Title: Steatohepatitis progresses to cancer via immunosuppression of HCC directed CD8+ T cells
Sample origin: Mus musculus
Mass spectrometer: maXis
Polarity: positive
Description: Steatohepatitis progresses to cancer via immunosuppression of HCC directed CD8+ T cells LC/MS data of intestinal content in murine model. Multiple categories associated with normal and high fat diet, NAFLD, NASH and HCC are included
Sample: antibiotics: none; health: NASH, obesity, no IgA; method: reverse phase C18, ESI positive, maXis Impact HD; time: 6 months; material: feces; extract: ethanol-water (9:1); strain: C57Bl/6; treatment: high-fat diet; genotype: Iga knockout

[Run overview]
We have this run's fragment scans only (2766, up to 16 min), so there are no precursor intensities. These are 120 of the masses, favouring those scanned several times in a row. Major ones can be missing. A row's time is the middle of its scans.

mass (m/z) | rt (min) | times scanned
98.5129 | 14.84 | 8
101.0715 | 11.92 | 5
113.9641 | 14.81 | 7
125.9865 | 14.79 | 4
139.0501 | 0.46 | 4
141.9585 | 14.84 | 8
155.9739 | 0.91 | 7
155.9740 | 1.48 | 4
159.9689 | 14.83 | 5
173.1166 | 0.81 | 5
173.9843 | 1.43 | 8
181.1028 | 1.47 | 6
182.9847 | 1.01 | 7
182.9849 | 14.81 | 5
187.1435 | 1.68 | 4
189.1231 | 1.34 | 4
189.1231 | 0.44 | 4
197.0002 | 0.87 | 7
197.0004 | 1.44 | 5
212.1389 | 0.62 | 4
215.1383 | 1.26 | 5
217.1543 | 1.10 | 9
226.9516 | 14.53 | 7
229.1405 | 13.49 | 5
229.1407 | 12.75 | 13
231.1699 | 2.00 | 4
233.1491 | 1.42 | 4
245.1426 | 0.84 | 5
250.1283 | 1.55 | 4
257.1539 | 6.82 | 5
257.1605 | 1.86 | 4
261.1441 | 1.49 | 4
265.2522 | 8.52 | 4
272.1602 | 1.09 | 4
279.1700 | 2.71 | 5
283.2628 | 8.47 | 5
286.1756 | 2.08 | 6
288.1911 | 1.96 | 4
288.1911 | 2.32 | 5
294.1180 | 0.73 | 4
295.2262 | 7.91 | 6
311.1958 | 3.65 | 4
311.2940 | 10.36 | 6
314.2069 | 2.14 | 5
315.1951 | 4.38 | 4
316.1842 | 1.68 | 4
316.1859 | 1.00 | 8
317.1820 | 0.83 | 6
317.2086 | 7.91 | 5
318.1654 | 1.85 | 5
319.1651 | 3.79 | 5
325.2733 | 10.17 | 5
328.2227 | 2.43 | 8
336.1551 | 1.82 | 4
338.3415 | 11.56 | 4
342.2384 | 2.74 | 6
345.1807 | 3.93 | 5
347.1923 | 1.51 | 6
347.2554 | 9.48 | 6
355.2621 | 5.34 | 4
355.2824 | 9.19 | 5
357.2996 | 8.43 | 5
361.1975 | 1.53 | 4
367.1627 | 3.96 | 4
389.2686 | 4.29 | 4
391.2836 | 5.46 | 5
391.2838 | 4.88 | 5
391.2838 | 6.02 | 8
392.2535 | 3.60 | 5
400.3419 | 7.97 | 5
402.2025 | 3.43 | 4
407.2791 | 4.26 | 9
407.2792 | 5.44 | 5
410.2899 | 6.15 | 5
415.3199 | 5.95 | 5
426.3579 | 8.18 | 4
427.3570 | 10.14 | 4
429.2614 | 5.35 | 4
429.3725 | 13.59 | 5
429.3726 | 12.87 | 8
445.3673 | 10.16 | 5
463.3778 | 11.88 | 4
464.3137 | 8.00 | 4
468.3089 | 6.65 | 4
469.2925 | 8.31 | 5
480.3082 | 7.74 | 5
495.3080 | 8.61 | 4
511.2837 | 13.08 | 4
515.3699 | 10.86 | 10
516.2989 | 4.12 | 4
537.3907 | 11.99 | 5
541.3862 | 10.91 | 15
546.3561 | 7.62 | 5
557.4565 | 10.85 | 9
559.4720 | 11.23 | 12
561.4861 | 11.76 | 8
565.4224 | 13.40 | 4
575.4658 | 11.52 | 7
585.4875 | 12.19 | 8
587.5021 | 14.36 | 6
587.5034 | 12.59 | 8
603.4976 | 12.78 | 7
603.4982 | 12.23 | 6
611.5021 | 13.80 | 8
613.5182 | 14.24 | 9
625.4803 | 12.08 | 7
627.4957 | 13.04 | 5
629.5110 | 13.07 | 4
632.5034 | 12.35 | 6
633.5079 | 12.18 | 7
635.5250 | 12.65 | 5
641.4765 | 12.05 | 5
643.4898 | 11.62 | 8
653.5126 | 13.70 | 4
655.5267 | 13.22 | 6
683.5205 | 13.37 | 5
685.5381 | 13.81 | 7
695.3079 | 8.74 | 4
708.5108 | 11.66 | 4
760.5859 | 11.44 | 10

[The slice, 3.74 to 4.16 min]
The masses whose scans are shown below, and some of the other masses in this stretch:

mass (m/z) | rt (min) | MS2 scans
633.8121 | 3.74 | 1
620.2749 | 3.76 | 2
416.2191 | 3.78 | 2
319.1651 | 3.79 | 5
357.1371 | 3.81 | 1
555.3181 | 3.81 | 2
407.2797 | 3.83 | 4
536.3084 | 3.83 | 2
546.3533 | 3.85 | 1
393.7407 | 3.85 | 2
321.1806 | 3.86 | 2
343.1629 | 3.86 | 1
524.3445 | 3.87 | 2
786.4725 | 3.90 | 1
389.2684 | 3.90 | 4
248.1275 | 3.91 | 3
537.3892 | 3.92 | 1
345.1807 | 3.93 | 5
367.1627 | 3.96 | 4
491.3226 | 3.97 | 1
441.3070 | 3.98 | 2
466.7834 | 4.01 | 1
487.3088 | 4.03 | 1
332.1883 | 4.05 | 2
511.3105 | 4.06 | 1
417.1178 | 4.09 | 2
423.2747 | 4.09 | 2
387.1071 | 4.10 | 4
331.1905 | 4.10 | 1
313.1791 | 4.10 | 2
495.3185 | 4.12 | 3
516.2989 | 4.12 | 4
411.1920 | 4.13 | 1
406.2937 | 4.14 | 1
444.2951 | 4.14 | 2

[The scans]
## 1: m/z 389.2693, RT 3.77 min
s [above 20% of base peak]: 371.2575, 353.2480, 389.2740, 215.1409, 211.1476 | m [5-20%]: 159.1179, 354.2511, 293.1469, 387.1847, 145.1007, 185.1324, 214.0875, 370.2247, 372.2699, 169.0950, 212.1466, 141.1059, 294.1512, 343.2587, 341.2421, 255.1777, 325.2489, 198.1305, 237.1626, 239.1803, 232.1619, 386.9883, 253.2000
Composition C24H37O4+; not identified further. Confidence 0.99.
Assigned peaks:
  m/z 371.2575 C24H35O3+
  m/z 353.2480 C24H33O2+
  m/z 239.1803 C18H23+
  m/z 211.1476 C16H19+
  m/z 185.1324 C14H17+
  m/z 145.1007 C11H13+
Structure candidates, most likely first:
  0.25 3,12-Diketocholanic acid, CC(CCC(=O)O)C1CCC2C3CCC4CC(=O)CCC4(C)C3CC(=O)C12C as [M+H]+
  0.04 3,7-Diketocholanic acid, CC(CCC(=O)O)C1CCC2C3C(=O)CC4CC(=O)CCC4(C)C3CCC12C as [M+H]+
  0.03 3beta,7alpha,12alpha-Trihydroxychol-5-en-24-oic Acid, CC(CCC(=O)O)C1CCC2C3C(O)C=C4CC(O)CCC4(C)C3CC(O)C12C as [M+H-H2O]+
  0.68 not listed

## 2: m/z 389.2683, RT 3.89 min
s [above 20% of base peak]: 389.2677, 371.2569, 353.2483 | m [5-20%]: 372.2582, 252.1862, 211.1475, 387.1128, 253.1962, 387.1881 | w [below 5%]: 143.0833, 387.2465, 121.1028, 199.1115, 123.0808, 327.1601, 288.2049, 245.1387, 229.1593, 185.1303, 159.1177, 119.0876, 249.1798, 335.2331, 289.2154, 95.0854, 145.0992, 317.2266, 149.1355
Likely formula C24H36O4 ([M+H]+, ion C24H37O4+). Confidence 0.73. Class: Steroids and steroid derivatives.
Assigned peaks:
  m/z 389.2677 C24H37O4+ precursor
  m/z 371.2569 C24H35O3+
  m/z 353.2483 C24H33O2+
  m/z 317.2266 C24H29+
  m/z 289.2154 C19H29O2+
  m/z 253.1962 C19H25+
  m/z 252.1862 C19H24+•
  m/z 229.1593 C16H21O+
  m/z 211.1475 C16H19+
  m/z 199.1115 C14H15O+
  m/z 159.1177 C12H15+
  m/z 123.0808 C8H11O+
  m/z 95.0854 C7H11+
Structure candidates for C24H36O4 [M+H]+, most likely first:
  0.20 3,12-Diketocholanic acid, CC(CCC(=O)O)C1CCC2C3CCC4CC(=O)CCC4(C)C3CC(=O)C12C
  0.06 7alpha-hydroxy-3-oxochol-4-en-24-oate, CC(CCC(=O)O)C1CCC2C3C(O)CC4=CC(=O)CCC4(C)C3CCC12C
  0.05 3,11-Dioxo-5beta-cholan-24-oic Acid, CC(CCC(=O)O)C1CCC2C3CCC4CC(=O)CCC4(C)C3C(=O)CC12C
  0.69 not listed

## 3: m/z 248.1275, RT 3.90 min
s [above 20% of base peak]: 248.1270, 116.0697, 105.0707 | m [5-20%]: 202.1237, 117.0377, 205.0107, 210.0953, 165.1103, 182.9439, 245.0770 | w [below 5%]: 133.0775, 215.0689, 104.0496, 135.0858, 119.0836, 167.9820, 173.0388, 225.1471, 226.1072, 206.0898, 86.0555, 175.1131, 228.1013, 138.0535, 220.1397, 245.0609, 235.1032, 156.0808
Likely formula C14H17NO3 ([M+H]+, ion C14H18NO3+).

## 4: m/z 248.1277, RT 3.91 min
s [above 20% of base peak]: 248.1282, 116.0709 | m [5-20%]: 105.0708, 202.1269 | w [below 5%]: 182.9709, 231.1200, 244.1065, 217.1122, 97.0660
Likely formula C14H17NO3 ([M+H]+, ion C14H18NO3+). A better scan would help confirm this. Confidence 0.81.
Assigned peaks:
  m/z 248.1282 C14H18NO3+ precursor
  m/z 116.0709 C5H10NO2+
  m/z 105.0708 C8H9+
Structure candidates for C14H17NO3 [M+H]+, most likely first:
  0.10 1-(3-phenylpropanoyl)pyrrolidine-2-carboxylic acid, O=C(O)C1CCCN1C(=O)CCc1ccccc1
  0.06 1-[2-(4-methylphenyl)acetyl]pyrrolidine-2-carboxylic acid, Cc1ccc(CC(=O)N2CCCC2C(=O)O)cc1 (in silico)
  0.84 not listed

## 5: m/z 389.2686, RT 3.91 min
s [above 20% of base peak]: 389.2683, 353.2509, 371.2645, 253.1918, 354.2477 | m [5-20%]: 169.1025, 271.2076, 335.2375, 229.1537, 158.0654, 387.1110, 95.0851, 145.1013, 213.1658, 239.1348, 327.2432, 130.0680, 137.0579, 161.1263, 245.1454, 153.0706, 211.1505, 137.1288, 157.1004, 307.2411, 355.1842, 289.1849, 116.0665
Composition C24H37O4+; not identified further.

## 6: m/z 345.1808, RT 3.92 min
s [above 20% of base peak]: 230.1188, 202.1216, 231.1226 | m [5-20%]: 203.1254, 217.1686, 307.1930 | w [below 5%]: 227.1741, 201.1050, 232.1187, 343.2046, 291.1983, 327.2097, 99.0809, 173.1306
Composition C19H25N2O4+; not identified further. A better scan would help confirm this.

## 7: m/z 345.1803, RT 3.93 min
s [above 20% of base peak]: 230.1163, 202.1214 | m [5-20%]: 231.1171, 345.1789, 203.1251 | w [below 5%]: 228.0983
Composition C19H25N2O4+; not identified further. A better scan would help confirm this.

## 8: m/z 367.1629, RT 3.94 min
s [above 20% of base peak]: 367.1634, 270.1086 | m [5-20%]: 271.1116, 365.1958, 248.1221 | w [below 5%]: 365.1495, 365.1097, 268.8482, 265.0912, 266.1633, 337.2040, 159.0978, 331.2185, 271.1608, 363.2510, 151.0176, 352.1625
Tentative composition C19H24N2NaO4+. A better scan would help confirm this. Confidence 0.81.
Assigned peaks:
  m/z 367.1634 C19H24N2NaO4+ precursor
  m/z 270.1086 C14H17NNaO3+

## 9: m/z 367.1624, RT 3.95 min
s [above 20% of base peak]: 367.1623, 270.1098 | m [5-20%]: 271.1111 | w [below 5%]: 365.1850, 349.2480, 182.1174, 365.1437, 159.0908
Likely formula C19H24N2O4 ([M+Na]+, ion C19H24N2NaO4+). Confidence 0.82.
Assigned peaks:
  m/z 367.1623 C19H24N2NaO4+ precursor
  m/z 270.1098 C14H17NNaO3+
  m/z 182.1174 C10H16NO2+
  m/z 159.0908 C10H11N2+

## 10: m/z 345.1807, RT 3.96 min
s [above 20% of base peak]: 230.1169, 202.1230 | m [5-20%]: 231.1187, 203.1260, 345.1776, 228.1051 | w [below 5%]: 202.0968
Comes out with scan 9, and together they fit one molecule, C19H24N2O4, as [M+Na]+ there and [M+H]+ here. That would make the ion C19H25N2O4+.
Assigned peaks:
  m/z 345.1776 C19H25N2O4+ precursor
  m/z 230.1169 C14H16NO2+
  m/z 202.1230 C13H16NO+
Structure candidates for C19H24N2O4 [M+H]+, most likely first:
  0.16 CC(C)C(NC(=O)C=Cc1ccccc1)C(=O)N1CCCC1C(=O)O
  0.07 O=C(O)C1CCCN1C(=O)C1CCCN1C(=O)CCc1ccccc1 (in silico)
  0.77 not listed

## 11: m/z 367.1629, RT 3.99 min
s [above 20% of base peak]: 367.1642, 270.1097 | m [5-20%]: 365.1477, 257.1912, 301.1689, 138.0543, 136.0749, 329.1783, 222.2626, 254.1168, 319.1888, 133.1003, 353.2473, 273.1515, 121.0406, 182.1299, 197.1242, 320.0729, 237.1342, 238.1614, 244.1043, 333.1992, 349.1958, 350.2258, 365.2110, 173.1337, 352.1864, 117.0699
Tentative composition C19H24N2NaO4+. A better scan would help confirm this.

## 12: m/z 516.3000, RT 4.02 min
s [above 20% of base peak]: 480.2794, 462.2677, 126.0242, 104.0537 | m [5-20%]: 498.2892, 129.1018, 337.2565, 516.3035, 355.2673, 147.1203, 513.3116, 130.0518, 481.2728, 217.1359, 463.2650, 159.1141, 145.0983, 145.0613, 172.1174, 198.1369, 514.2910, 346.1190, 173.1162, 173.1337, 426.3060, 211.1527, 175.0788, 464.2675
Likely formula C26H45NO7S ([M+H]+, ion C26H46NO7S+). Confidence 0.78. Class: Steroids and steroid derivatives.
Assigned peaks:
  m/z 516.3035 C26H46NO7S+ precursor
  m/z 498.2892 C26H44NO6S+
  m/z 480.2794 C26H42NO5S+
  m/z 464.2675 C22H42NO7S+
  m/z 462.2677 C26H40NO4S+
  m/z 355.2673 C21H39O2S+
  m/z 337.2565 C21H37OS+
  m/z 175.0788 C8H15O2S+
  m/z 173.1162 C9H17O3+
  m/z 147.1203 C8H19S+
  m/z 104.0537 C4H10NS+
Structure candidates for C26H45NO7S [M+H]+, most likely first:
  0.18 taurohyocholic acid, CC(CCC(=O)NCCS(=O)(=O)O)C1CCC2C3C(O)C(O)C4CC(O)CCC4(C)C3CCC12C
  0.07 CC(CCC(=O)NCCS(=O)(=O)O)C1CCC2C3(O)CCC4CC(O)CCC4(C)C3CC(O)C12C
  0.75 not listed

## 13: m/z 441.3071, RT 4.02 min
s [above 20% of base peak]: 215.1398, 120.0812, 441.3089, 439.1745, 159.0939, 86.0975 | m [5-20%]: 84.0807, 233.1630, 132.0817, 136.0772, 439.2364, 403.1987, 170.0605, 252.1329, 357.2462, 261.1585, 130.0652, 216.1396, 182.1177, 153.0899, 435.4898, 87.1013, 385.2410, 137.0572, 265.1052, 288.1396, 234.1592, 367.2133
Likely formula C22H40N4O5 ([M+H]+, ion C22H41N4O5+). A better scan would help confirm this. Confidence 0.90.
Assigned peaks:
  m/z 441.3089 C22H41N4O5+ precursor
  m/z 252.1329 C12H18N3O3+
  m/z 234.1592 C13H20N3O+
  m/z 215.1398 C10H19N2O3+
  m/z 182.1177 C10H16NO2+
  m/z 170.0605 C11H8NO+
  m/z 132.0817 C9H10N+
  m/z 130.0652 C9H8N+
  m/z 120.0812 C8H10N+
  m/z 84.0807 C5H10N+
Structure candidates for C22H40N4O5 [M+H]+, most likely first:
  0.04 CCC(C)C(NC(=O)C(N)CC(C)C)C(=O)N1CCCC1C(=O)NC(C(=O)O)C(C)C (in silico)
  0.04 CC(C)CC(N)C(=O)NC(CC(C)C)C(=O)N1CCCC1C(=O)NC(C(=O)O)C(C)C (in silico)
  0.03 CCC(C)C(N)C(=O)NC(C(=O)N1CCCC1C(=O)NC(C(=O)O)C(C)C)C(C)CC (in silico)
  0.89 not listed

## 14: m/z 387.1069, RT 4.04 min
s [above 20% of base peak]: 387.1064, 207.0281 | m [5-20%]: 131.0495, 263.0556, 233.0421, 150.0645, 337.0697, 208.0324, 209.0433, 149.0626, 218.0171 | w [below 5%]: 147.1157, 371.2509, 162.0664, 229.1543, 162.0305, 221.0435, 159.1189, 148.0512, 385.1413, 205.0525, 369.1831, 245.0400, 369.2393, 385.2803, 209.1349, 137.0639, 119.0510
Likely formula C20H18O8 ([M+H]+, ion C20H19O8+). Confidence 0.81.
Assigned peaks:
  m/z 387.1064 C20H19O8+ precursor
  m/z 337.0697 C19H13O6+
  m/z 263.0556 C13H11O6+
  m/z 221.0435 C11H9O5+
  m/z 209.0433 C10H9O5+
  m/z 207.0281 C10H7O5+
  m/z 162.0305 C9H6O3+•
  m/z 148.0512 C9H8O2+•
  m/z 131.0495 C9H7O+
Structure candidates for C20H18O8 [M+H]+, most likely first:
  0.20 Cleomiscosin A, COc1cc(C2Oc3c(OC)cc4ccc(=O)oc4c3OC2CO)ccc1O
  0.13 Cleomiscosin B, COc1cc(C2Oc3c(c(OC)cc4ccc(=O)oc34)OC2CO)ccc1O
  0.05 COc1ccc(C2Oc3c(OC)cc4ccc(=O)oc4c3OC2CO)cc1O
  0.05 COc1cc(O)cc(C2Oc3c(c(OC)cc4ccc(=O)oc34)OC2CO)c1
  0.57 not listed

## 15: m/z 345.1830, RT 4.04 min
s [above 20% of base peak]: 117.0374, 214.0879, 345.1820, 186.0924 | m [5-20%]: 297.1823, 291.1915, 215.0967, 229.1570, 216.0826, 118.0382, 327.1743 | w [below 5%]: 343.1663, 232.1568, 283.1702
Comes out with scan 9, and together they fit one molecule, C19H24N2O4, as [M+Na]+ there and [M+H]+ here. Going by this scan only: Tentative composition C16H29N2O4S+. A better scan would help confirm this. Confidence 0.62.
Assigned peaks:
  m/z 345.1820 C16H29N2O4S+ precursor
  m/z 327.1743 C16H27N2O3S+
  m/z 117.0374 C5H9OS+

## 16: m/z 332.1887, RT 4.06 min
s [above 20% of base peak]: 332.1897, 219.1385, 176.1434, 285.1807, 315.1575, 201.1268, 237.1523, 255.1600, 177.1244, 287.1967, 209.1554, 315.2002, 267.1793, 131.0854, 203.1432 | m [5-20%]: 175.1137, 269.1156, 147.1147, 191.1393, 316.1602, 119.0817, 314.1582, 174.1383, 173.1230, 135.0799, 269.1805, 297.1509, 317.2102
Tentative composition C16H30NO4S+. A better scan would help confirm this.

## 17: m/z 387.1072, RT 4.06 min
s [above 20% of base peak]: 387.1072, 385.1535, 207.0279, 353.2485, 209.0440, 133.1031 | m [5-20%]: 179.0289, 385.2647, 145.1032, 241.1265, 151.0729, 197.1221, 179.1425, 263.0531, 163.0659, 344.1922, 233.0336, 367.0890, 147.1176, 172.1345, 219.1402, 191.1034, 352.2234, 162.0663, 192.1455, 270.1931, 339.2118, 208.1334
Composition C20H19O8+; not identified further. A better scan would help confirm this. Much of the strong signal is not assigned to this ion.

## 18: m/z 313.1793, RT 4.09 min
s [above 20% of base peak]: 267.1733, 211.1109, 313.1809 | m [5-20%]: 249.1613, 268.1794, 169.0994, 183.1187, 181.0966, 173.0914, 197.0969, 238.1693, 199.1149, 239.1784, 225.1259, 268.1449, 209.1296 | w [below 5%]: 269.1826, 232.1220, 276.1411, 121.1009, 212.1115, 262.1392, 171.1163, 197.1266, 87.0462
Composition C20H25O3+; not identified further. A better scan would help confirm this. Confidence 0.98.
Assigned peaks:
  m/z 313.1809 C20H25O3+ precursor
  m/z 267.1733 C19H23O+
  m/z 239.1784 C18H23+
  m/z 211.1109 C15H15O+
  m/z 197.0969 C14H13O+
  m/z 171.1163 C13H15+
  m/z 121.1009 C9H13+

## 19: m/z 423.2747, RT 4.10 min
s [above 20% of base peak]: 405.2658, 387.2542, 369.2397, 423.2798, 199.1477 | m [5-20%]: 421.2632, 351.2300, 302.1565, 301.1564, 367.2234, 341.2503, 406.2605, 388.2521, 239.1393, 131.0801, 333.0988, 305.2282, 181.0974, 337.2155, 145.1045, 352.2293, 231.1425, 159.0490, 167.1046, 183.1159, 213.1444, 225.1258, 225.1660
Composition C24H39O6+; not identified further.

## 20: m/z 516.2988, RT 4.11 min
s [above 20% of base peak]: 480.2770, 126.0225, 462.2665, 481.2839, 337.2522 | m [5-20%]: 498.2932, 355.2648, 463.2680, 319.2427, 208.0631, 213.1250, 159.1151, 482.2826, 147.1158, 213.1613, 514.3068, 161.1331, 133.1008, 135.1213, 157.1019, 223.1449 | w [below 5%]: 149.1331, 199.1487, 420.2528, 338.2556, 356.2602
Level 3: C26H45NO7S | [M+H]+ | taurohyocholic acid or isomer | CC(CCC(=O)NCCS(=O)(=O)O)C1CCC2C3C(O)C(O)C4CC(O)CCC4(C)C3CCC12C Alternative with the same formula: Taurocholic acid (CC(CCC(O)=NCCS(=O)(=O)O)C1CCC2C3C(O)CC4CC(O)CCC4(C)C3CC(O)C12C).
Assigned peaks:
  m/z 481.2839 C26H43NO5S+•
  m/z 480.2770 C26H42NO5S+
  m/z 462.2665 C26H40NO4S+
  m/z 356.2602 C20H38NO2S+
  m/z 355.2648 C21H39O2S+
  m/z 337.2522 C24H33O+
  m/z 319.2427 C24H31+
  m/z 208.0631 C7H14NO4S+
  m/z 199.1487 C15H19+
  m/z 161.1331 C12H17+
  m/z 149.1331 C11H17+
  m/z 147.1158 C11H15+
  m/z 133.1008 C10H13+
  m/z 126.0225 C2H8NO3S+

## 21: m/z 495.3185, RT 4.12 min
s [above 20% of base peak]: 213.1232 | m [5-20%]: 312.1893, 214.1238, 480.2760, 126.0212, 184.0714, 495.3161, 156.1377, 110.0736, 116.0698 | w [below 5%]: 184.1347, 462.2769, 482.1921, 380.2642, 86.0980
Tentative composition C25H43N4O6+. Confidence 0.67.
Assigned peaks:
  m/z 495.3161 C25H43N4O6+ precursor
  m/z 213.1232 C10H17N2O3+
  m/z 184.0714 C7H10N3O3+
  m/z 156.1377 C9H18NO+
  m/z 116.0698 C5H10NO2+

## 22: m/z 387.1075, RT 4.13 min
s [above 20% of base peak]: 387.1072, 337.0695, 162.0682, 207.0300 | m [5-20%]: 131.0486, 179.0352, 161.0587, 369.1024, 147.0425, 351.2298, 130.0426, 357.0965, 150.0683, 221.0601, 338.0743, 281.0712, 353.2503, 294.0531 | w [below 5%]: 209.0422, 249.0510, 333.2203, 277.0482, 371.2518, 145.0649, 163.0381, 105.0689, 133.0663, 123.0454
Likely formula C20H18O8 ([M+H]+, ion C20H19O8+). A better scan would help confirm this. Confidence 0.80.
Assigned peaks:
  m/z 387.1072 C20H19O8+ precursor
  m/z 357.0965 C19H17O7+
  m/z 337.0695 C19H13O6+
  m/z 277.0482 C17H9O4+
  m/z 221.0601 C15H9O2+
  m/z 163.0381 C9H7O3+
  m/z 162.0682 C10H10O2+•
  m/z 161.0587 C10H9O2+
  m/z 150.0683 C9H10O2+•
  m/z 145.0649 C10H9O+
  m/z 131.0486 C9H7O+
  m/z 105.0689 C8H9+
Structure candidates for C20H18O8 [M+H]+, most likely first:
  0.19 Cleomiscosin A, COc1cc(C2Oc3c(OC)cc4ccc(=O)oc4c3OC2CO)ccc1O
  0.14 Cleomiscosin B, COc1cc(C2Oc3c(c(OC)cc4ccc(=O)oc34)OC2CO)ccc1O
  0.12 COc1ccc(C2Oc3c(OC)cc4ccc(=O)oc4c3OC2CO)cc1O
  0.04 COc1cc(C2Oc3c(CO)cc4ccc(=O)oc4c3OC2CO)ccc1O
  0.51 not listed

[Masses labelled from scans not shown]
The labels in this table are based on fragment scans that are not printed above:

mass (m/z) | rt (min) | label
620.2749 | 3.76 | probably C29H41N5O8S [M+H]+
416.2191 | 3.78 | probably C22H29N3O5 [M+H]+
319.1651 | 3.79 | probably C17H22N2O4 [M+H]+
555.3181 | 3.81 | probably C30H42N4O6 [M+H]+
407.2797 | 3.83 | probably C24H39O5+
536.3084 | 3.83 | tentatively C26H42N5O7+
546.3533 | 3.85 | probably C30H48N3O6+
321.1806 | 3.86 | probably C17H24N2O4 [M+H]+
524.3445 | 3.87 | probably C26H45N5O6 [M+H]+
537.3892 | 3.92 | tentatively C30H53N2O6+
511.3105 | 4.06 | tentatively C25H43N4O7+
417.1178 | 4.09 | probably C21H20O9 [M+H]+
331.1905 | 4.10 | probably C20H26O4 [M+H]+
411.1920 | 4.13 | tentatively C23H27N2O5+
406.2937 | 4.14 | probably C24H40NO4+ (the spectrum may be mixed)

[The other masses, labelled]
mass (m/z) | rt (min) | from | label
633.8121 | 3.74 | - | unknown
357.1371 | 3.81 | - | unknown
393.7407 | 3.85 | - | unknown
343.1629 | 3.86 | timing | probably [M+Na]+ of the molecule that gives 321.1806 (C17H24N2O4)
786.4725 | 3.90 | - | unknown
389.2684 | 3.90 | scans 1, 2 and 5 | probably C24H36O4 [M+H]+
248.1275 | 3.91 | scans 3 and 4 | probably C14H17NO3 [M+H]+
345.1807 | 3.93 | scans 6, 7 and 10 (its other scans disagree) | probably C19H24N2O4 [M+H]+
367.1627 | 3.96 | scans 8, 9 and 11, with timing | probably [M+Na]+ of the molecule that gives 345.1807 (C19H24N2O4)
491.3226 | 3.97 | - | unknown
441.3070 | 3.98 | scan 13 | probably C22H40N4O5 [M+H]+
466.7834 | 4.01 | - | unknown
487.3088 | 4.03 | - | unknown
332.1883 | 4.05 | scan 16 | tentatively C16H30NO4S+
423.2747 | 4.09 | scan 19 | probably C24H39O6+
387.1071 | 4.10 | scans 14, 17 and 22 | probably C20H18O8 [M+H]+
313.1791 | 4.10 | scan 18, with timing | probably [M+H-H2O]+ of the molecule that gives 331.1905 (C20H26O4)
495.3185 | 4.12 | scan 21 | tentatively C25H43N4O6+
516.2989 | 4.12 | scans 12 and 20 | tentatively taurohyocholic acid or an isomer, C26H45NO7S [M+H]+
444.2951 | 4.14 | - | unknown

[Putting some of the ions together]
- At 3.86 min, 2 masses probably come from one molecule, C17H24N2O4: 321.1806 [M+H]+ and 343.1629 [M+Na]+.
- At 3.93 min, 2 masses probably come from one molecule, C19H24N2O4: 345.1807 [M+H]+ and 367.1627 [M+Na]+.
- At 4.10 min, 2 masses probably come from one molecule, C20H26O4: 331.1905 [M+H]+ and 313.1791 [M+H-H2O]+.